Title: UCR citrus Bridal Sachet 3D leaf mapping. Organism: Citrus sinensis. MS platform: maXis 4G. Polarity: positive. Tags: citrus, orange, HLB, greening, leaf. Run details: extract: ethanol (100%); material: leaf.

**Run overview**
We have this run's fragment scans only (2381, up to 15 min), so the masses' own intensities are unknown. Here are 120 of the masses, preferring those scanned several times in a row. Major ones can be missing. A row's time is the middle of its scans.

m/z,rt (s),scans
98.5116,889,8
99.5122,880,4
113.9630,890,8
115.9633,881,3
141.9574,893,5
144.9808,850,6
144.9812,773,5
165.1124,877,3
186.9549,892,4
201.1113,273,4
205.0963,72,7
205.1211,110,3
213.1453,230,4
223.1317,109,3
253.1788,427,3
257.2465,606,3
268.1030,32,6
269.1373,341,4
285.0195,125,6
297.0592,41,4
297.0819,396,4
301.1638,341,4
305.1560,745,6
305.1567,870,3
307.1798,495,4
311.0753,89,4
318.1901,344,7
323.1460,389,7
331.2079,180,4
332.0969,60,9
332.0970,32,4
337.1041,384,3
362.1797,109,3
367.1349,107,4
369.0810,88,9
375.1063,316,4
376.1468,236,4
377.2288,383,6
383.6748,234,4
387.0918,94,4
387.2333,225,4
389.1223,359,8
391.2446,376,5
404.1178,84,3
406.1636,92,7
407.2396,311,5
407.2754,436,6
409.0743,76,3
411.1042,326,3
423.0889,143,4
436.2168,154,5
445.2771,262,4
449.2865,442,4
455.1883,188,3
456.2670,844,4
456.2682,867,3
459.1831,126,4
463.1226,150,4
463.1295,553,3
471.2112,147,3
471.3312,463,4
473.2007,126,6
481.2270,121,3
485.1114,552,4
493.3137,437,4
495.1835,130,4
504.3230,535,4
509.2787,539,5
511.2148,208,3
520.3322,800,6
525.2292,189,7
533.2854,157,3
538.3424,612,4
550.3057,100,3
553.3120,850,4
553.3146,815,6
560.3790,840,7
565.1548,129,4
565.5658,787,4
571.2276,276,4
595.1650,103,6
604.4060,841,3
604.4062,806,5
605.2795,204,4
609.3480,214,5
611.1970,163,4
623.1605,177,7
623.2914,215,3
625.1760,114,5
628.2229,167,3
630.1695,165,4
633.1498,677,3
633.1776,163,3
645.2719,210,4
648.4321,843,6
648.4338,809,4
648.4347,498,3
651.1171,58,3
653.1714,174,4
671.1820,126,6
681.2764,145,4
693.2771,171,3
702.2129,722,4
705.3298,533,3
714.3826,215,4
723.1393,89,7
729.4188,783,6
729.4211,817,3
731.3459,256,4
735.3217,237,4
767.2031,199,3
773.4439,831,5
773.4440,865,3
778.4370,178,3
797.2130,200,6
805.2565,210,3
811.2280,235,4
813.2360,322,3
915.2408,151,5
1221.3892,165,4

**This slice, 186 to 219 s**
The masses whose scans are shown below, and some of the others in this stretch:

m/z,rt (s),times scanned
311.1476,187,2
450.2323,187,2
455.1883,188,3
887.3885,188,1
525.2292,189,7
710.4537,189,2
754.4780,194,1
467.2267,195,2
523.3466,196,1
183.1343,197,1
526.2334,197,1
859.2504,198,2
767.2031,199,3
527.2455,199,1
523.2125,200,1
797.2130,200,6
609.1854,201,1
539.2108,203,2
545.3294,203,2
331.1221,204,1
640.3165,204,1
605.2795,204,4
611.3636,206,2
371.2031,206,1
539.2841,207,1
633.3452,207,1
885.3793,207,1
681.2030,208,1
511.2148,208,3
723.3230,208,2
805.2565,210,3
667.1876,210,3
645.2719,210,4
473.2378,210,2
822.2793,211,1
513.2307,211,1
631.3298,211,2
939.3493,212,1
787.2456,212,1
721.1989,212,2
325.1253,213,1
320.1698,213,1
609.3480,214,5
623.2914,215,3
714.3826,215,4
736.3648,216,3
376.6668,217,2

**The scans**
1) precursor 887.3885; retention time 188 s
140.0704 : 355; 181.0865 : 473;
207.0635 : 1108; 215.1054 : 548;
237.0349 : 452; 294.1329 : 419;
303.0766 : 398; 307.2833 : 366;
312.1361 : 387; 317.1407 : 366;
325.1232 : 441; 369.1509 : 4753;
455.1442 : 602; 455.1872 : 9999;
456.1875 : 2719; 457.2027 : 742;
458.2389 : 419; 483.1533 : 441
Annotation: C40H64NaO20+; most likely C20H32O10 as [2M+Na]+. No structure assigned. Another ion of the same compound would help confirm this.

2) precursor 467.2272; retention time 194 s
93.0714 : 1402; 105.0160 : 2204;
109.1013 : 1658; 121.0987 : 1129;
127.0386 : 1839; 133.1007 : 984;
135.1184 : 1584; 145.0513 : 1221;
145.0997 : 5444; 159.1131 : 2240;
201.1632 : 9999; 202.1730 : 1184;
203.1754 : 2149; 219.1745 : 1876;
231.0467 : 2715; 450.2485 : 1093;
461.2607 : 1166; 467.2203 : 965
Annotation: Ion formula probably C24H35O9+. A better scan would help confirm this.

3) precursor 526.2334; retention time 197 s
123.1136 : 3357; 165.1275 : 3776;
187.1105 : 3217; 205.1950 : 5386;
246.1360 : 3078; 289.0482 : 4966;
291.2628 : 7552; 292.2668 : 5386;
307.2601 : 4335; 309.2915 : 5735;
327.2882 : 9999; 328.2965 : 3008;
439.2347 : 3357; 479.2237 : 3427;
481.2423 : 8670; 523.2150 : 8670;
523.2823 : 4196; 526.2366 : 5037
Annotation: Ion formula probably C24H38NaO11+. The selected precursor is its M+1 isotope peak.

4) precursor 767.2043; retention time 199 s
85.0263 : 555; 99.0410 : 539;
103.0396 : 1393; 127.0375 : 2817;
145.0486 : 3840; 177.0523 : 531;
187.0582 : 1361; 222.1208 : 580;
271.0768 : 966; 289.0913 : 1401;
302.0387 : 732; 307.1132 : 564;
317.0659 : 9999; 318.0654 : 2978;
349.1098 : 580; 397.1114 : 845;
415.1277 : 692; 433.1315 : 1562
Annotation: C34H39O20+; most likely C34H38O20 as [M+H]+. No structure assigned.
Chance of each structure for C34H38O20 [M+H]+: 0.11 COc1cc(-c2oc3cc(O)cc(O)c3c(=O)c2OC2OC(COC(=O)CC(C)(O)CC(=O)O)C(O)C(O)C2OC2OC(C)C(=O)C(O)C2O)ccc1O (in silico); 0.89 not listed

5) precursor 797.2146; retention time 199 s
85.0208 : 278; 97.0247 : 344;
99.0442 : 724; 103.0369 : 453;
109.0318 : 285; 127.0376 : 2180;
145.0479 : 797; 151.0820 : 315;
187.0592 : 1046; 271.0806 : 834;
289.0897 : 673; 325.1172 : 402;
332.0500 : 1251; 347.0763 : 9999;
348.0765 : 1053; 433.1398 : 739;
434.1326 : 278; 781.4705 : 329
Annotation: C35H41O21+; most likely C35H40O21 as [M+H]+. No structure assigned.

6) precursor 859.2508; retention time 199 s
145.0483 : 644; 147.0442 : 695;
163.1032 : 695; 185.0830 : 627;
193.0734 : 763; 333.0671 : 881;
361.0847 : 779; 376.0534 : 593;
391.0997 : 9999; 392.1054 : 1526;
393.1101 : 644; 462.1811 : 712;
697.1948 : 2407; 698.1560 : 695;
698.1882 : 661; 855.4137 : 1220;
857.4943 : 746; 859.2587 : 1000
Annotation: Losses from the precursor: C6H10O5 to 697.1948. Ion formula probably C37H47O23+.
Chance of each structure for C37H46O23 [M+H]+: 0.14 COc1cc(-c2oc3c(OC)c(O)c(OC)c(OC)c3c(=O)c2OC2OC(COC(=O)CC(C)(O)CC(=O)OC3OC(CO)C(O)C(O)C3O)C(O)C(O)C2O)ccc1O; 0.86 not listed

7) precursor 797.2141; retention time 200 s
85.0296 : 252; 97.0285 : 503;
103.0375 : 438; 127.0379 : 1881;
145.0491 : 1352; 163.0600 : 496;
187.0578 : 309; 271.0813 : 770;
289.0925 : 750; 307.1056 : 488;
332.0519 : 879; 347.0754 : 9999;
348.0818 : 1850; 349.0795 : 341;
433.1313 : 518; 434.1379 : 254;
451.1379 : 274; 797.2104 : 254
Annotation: C35H41O21+; most likely C35H40O21 as [M+H]+. No structure assigned.

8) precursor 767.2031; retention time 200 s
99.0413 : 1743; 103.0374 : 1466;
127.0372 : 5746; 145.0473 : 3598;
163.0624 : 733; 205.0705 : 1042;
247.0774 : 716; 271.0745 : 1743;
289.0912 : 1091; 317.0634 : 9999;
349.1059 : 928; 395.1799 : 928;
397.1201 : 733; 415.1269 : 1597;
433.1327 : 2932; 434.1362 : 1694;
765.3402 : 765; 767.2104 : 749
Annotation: Ion formula probably C34H39O20+.

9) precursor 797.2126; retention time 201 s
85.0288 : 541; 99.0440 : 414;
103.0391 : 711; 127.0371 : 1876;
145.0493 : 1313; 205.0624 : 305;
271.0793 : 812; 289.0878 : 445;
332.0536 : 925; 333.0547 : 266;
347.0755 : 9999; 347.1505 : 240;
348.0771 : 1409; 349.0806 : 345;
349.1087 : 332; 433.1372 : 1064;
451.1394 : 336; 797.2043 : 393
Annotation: C35H41O21+; most likely C35H40O21 as [M+H]+. No structure assigned.

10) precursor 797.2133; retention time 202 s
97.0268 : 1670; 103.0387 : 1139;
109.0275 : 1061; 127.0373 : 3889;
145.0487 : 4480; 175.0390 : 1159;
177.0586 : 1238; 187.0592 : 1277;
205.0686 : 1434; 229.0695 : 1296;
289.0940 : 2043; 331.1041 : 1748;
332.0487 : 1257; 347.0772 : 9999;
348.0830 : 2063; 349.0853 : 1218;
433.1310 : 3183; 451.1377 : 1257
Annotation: Ion formula probably C35H41O21+.

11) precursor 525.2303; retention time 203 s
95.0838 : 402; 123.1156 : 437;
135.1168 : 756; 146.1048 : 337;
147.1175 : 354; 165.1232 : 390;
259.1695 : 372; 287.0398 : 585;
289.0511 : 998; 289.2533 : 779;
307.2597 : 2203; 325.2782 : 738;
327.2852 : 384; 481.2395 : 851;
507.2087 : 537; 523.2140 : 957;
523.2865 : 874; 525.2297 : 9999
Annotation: Losses from the precursor: CO2 to 481.2395. Ion formula probably C24H38NaO11+.

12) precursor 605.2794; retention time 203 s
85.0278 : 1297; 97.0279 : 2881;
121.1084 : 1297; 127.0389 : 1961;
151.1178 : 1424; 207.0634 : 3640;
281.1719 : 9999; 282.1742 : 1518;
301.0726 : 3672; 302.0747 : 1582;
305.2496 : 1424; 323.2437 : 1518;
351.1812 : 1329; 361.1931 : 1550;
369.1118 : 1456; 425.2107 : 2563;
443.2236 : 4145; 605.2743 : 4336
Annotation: Losses from the precursor: C6H10O5 to 443.2236, C12H20O10 to 281.1719.

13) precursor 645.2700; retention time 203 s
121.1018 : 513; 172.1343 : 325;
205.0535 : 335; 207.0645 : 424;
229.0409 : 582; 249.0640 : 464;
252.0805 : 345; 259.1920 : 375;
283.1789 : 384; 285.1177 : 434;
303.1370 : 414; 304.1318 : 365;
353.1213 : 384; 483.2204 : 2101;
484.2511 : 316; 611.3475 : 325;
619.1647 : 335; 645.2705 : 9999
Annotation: Losses from the precursor: C6H10O5 to 483.2204. By mass alone: 121.1018 C9H13+.

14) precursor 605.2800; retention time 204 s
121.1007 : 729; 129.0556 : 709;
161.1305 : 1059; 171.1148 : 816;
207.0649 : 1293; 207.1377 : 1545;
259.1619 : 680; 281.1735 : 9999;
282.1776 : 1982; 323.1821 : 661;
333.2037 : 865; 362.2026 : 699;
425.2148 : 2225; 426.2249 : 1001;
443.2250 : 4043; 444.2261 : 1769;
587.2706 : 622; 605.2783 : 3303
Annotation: Losses from the precursor: C6H10O5 to 443.2250, C6H12O6 to 425.2148, C12H20O10 to 281.1735. By mass alone: 121.1007 C9H13+. Candidate ion formulas, none certain: C29H41N4O10+, score 0.13.

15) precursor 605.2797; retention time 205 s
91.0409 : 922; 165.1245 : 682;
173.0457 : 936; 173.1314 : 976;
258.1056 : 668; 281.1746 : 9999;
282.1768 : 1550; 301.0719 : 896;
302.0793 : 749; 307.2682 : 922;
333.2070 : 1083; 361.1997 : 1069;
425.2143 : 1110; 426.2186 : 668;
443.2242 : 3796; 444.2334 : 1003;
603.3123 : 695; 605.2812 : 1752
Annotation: Losses from the precursor: C6H10O5 to 443.2242, C6H12O6 to 425.2143, C12H20O10 to 281.1746.

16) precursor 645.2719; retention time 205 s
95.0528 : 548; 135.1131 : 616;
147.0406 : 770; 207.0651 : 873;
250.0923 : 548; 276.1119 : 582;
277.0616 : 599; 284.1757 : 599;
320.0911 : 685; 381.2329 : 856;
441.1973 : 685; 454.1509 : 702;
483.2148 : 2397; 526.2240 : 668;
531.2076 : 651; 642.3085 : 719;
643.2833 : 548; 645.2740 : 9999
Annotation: Losses from the precursor: C6H10O5 to 483.2148.

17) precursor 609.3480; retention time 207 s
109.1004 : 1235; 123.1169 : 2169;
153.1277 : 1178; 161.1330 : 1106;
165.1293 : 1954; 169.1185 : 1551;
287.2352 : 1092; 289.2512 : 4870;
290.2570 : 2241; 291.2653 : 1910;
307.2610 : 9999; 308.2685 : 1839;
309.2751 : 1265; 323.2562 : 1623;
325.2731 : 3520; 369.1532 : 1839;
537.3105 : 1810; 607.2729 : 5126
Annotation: By mass alone: 123.1169 C9H15+.

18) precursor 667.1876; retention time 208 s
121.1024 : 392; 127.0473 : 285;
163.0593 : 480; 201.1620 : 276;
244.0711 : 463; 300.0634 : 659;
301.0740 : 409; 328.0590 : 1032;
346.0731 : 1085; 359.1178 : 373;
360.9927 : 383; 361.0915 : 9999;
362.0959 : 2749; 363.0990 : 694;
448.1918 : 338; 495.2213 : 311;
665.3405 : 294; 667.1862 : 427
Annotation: C30H35O17+; most likely C30H34O17 as [M+H]+. No structure assigned.
Chance of each structure for C30H34O17 [M+H]+: 0.13 COc1cc(-c2cc(=O)c3c(O)c(OC)c(OC4OC(COC(=O)CC(C)(O)CC(=O)O)C(O)C(O)C4O)c(OC)c3o2)ccc1O; 0.09 COc1cc(-c2cc(=O)c3c(O)c(OC)c(O)c(OC)c3o2)ccc1OC1OC(COC(=O)CC(C)(O)CC(=O)O)C(O)C(O)C1O; 0.07 COc1cc(-c2cc(=O)c3c(O)c(OC)c(OC4OC(COC(=O)CC(C)(O)CC(=O)O)C(O)C(O)C4O)cc3o2)cc(OC)c1O (in silico); 0.71 not listed

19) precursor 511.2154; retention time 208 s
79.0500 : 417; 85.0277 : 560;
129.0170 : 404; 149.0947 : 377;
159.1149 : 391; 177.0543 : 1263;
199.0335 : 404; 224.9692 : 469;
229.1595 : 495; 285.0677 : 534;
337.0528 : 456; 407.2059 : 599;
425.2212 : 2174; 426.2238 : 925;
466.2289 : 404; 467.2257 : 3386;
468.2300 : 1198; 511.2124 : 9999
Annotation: Losses from the precursor: CO2 to 467.2257. Ion formula probably C23H36NaO11+. A better scan would help confirm this.

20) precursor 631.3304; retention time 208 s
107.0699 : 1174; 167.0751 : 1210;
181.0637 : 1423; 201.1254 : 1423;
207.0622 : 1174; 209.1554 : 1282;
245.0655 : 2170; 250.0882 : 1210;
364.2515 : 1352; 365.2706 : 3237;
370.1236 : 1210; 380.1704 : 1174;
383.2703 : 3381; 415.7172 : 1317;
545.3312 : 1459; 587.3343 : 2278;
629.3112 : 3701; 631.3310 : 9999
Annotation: Losses from the precursor: C3H2O3 to 545.3312. By mass alone: 107.0699 C4H11O3+.

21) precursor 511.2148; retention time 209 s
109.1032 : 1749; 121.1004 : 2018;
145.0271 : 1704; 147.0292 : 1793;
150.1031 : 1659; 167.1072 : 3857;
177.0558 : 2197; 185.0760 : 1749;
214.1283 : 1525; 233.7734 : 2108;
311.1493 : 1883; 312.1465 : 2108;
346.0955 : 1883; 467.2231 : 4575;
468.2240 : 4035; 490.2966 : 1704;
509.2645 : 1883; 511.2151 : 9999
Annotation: Losses from the precursor: CO2 to 467.2231. Ion formula probably C23H36NaO11+. A better scan would help confirm this.

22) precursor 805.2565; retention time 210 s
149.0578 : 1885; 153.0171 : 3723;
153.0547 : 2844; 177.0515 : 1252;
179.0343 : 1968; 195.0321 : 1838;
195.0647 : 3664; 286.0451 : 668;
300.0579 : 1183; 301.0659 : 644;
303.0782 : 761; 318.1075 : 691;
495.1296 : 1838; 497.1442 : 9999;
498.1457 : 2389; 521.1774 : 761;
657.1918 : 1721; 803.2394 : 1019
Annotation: Ion formula probably C38H45O19+.

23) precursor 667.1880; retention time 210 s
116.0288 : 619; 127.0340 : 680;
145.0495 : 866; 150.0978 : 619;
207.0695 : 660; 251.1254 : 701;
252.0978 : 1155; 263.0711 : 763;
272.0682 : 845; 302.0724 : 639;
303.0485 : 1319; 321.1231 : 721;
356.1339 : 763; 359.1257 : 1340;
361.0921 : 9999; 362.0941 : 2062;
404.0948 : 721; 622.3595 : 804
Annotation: Ion formula probably C30H35O17+. Class: Flavonoids.
Chance of each structure for C30H34O17 [M+H]+: 0.08 Sudachiin C, COc1cc(-c2cc(=O)c3c(O)c(OC)c(OC4OC(COC(=O)CC(C)(O)COC=O)C(O)C(O)C4O)c(OC)c3o2)ccc1O; 0.06 Sudachiin B, COc1cc(-c2cc(=O)c3c(O)c(OC)c(O)c(OC)c3o2)ccc1OC1OC(COC(=O)CC(C)(O)COC=O)C(O)C(O)C1O; 0.05 COc1cc(-c2cc(=O)c3c(O)c(OC)c(OC4OC(COC(=O)CC(C)(O)CC(=O)O)C(O)C(O)C4O)c(OC)c3o2)ccc1O; 0.81 not listed

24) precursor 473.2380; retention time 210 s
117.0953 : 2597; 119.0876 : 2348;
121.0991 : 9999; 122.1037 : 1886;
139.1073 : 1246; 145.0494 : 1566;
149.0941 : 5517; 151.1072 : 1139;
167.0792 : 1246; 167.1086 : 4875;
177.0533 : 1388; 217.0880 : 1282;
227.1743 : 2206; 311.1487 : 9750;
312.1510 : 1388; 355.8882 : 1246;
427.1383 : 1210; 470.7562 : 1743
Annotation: Ion formula probably C23H37O10+. A better scan would help confirm this. Some main peaks are unassigned, so the spectrum may be mixed.

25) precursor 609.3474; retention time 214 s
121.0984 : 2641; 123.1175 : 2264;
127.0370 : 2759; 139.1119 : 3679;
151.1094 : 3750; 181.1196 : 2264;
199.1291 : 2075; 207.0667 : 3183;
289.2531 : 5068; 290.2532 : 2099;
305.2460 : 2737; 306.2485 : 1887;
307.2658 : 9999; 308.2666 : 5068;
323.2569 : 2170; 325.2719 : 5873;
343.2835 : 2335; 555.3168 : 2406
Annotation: Losses from the precursor: 3 H2O to 555.3168. By mass alone: 123.1175 C9H15+.

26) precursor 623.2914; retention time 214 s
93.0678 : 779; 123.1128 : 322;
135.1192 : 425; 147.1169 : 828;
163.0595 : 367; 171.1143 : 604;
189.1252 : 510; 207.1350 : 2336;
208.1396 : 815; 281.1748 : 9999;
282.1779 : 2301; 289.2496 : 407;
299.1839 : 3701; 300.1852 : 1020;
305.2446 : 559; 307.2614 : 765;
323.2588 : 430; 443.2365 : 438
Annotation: Losses from the precursor: C12H20O10 to 299.1839. By mass alone: 147.1169 C11H15+.

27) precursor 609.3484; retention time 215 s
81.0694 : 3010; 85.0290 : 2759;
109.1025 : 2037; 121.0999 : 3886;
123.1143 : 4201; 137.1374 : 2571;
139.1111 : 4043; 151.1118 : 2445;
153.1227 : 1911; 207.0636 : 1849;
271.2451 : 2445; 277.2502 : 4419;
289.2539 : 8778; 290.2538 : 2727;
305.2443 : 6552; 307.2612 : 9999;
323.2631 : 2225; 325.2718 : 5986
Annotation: By mass alone: 85.0290 C4H5O2+.

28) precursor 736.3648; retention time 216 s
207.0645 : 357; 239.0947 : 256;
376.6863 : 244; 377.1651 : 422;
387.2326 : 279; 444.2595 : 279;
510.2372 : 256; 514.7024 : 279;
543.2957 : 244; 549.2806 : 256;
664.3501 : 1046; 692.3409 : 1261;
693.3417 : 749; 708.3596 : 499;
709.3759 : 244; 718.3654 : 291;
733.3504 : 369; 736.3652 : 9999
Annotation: C35H51N7NaO9+; most likely C35H51N7O9 as [M+Na]+. No structure assigned. Another ion of the same compound would help confirm this.

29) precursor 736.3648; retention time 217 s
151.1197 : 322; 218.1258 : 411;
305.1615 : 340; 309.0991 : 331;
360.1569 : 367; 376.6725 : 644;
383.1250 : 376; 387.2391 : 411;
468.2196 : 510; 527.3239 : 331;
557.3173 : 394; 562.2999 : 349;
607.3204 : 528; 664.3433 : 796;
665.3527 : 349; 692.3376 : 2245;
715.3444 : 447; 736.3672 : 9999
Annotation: Losses from the precursor: C5H7NO3 to 607.3204. C35H51N7NaO9+; most likely C35H51N7O9 as [M+Na]+. No structure assigned. Another ion of the same compound would help confirm this.

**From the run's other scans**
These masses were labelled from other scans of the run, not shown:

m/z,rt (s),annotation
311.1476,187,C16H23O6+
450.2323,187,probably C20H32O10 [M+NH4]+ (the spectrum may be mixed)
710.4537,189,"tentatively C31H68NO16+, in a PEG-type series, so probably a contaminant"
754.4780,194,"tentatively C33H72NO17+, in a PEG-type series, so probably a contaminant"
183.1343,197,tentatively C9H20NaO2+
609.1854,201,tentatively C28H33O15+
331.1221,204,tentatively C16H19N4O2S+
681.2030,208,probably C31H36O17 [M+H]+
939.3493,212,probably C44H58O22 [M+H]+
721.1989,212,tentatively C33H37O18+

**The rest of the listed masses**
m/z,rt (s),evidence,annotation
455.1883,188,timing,probably [M+Na]+ of the molecule that gives 450.2323 (C20H32O10)
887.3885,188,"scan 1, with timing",probably [2M+Na]+ of the molecule that gives 450.2323 (C20H32O10)
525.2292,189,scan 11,tentatively C24H38NaO11+
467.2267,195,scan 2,tentatively C24H35O9+
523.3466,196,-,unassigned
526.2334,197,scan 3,perhaps an isotope peak of C24H38NaO11+
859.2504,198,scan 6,tentatively C37H47O23+
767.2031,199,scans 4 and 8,probably C34H38O20 [M+H]+
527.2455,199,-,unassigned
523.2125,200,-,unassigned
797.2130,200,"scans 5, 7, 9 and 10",probably C35H40O21 [M+H]+
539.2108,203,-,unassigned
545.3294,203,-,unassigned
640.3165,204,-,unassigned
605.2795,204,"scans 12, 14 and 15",unassigned
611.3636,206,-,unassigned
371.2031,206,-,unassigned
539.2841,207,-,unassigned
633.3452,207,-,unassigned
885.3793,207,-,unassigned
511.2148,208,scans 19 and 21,tentatively C23H36NaO11+
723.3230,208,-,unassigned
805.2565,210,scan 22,tentatively C38H45O19+
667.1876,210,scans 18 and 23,probably C30H34O17 [M+H]+
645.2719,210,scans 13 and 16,unassigned
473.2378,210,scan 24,tentatively C23H37O10+ (the spectrum may be mixed)
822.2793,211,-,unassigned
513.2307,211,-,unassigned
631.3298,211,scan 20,unassigned
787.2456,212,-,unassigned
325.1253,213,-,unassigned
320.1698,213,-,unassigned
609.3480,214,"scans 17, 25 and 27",unassigned
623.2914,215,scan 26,unassigned
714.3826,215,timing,probably [M+H]+ of the molecule that gives 736.3648 (C35H51N7O9)
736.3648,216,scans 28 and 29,probably C35H51N7O9 [M+Na]+
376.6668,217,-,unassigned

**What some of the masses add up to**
- At 187 s, 3 masses probably come from one molecule, C20H32O10: 450.2323 [M+NH4]+, 455.1883 [M+Na]+ and 887.3885 [2M+Na]+.
- At 216 s, 2 masses probably come from one molecule, C35H51N7O9: 736.3648 [M+Na]+ and 714.3826 [M+H]+.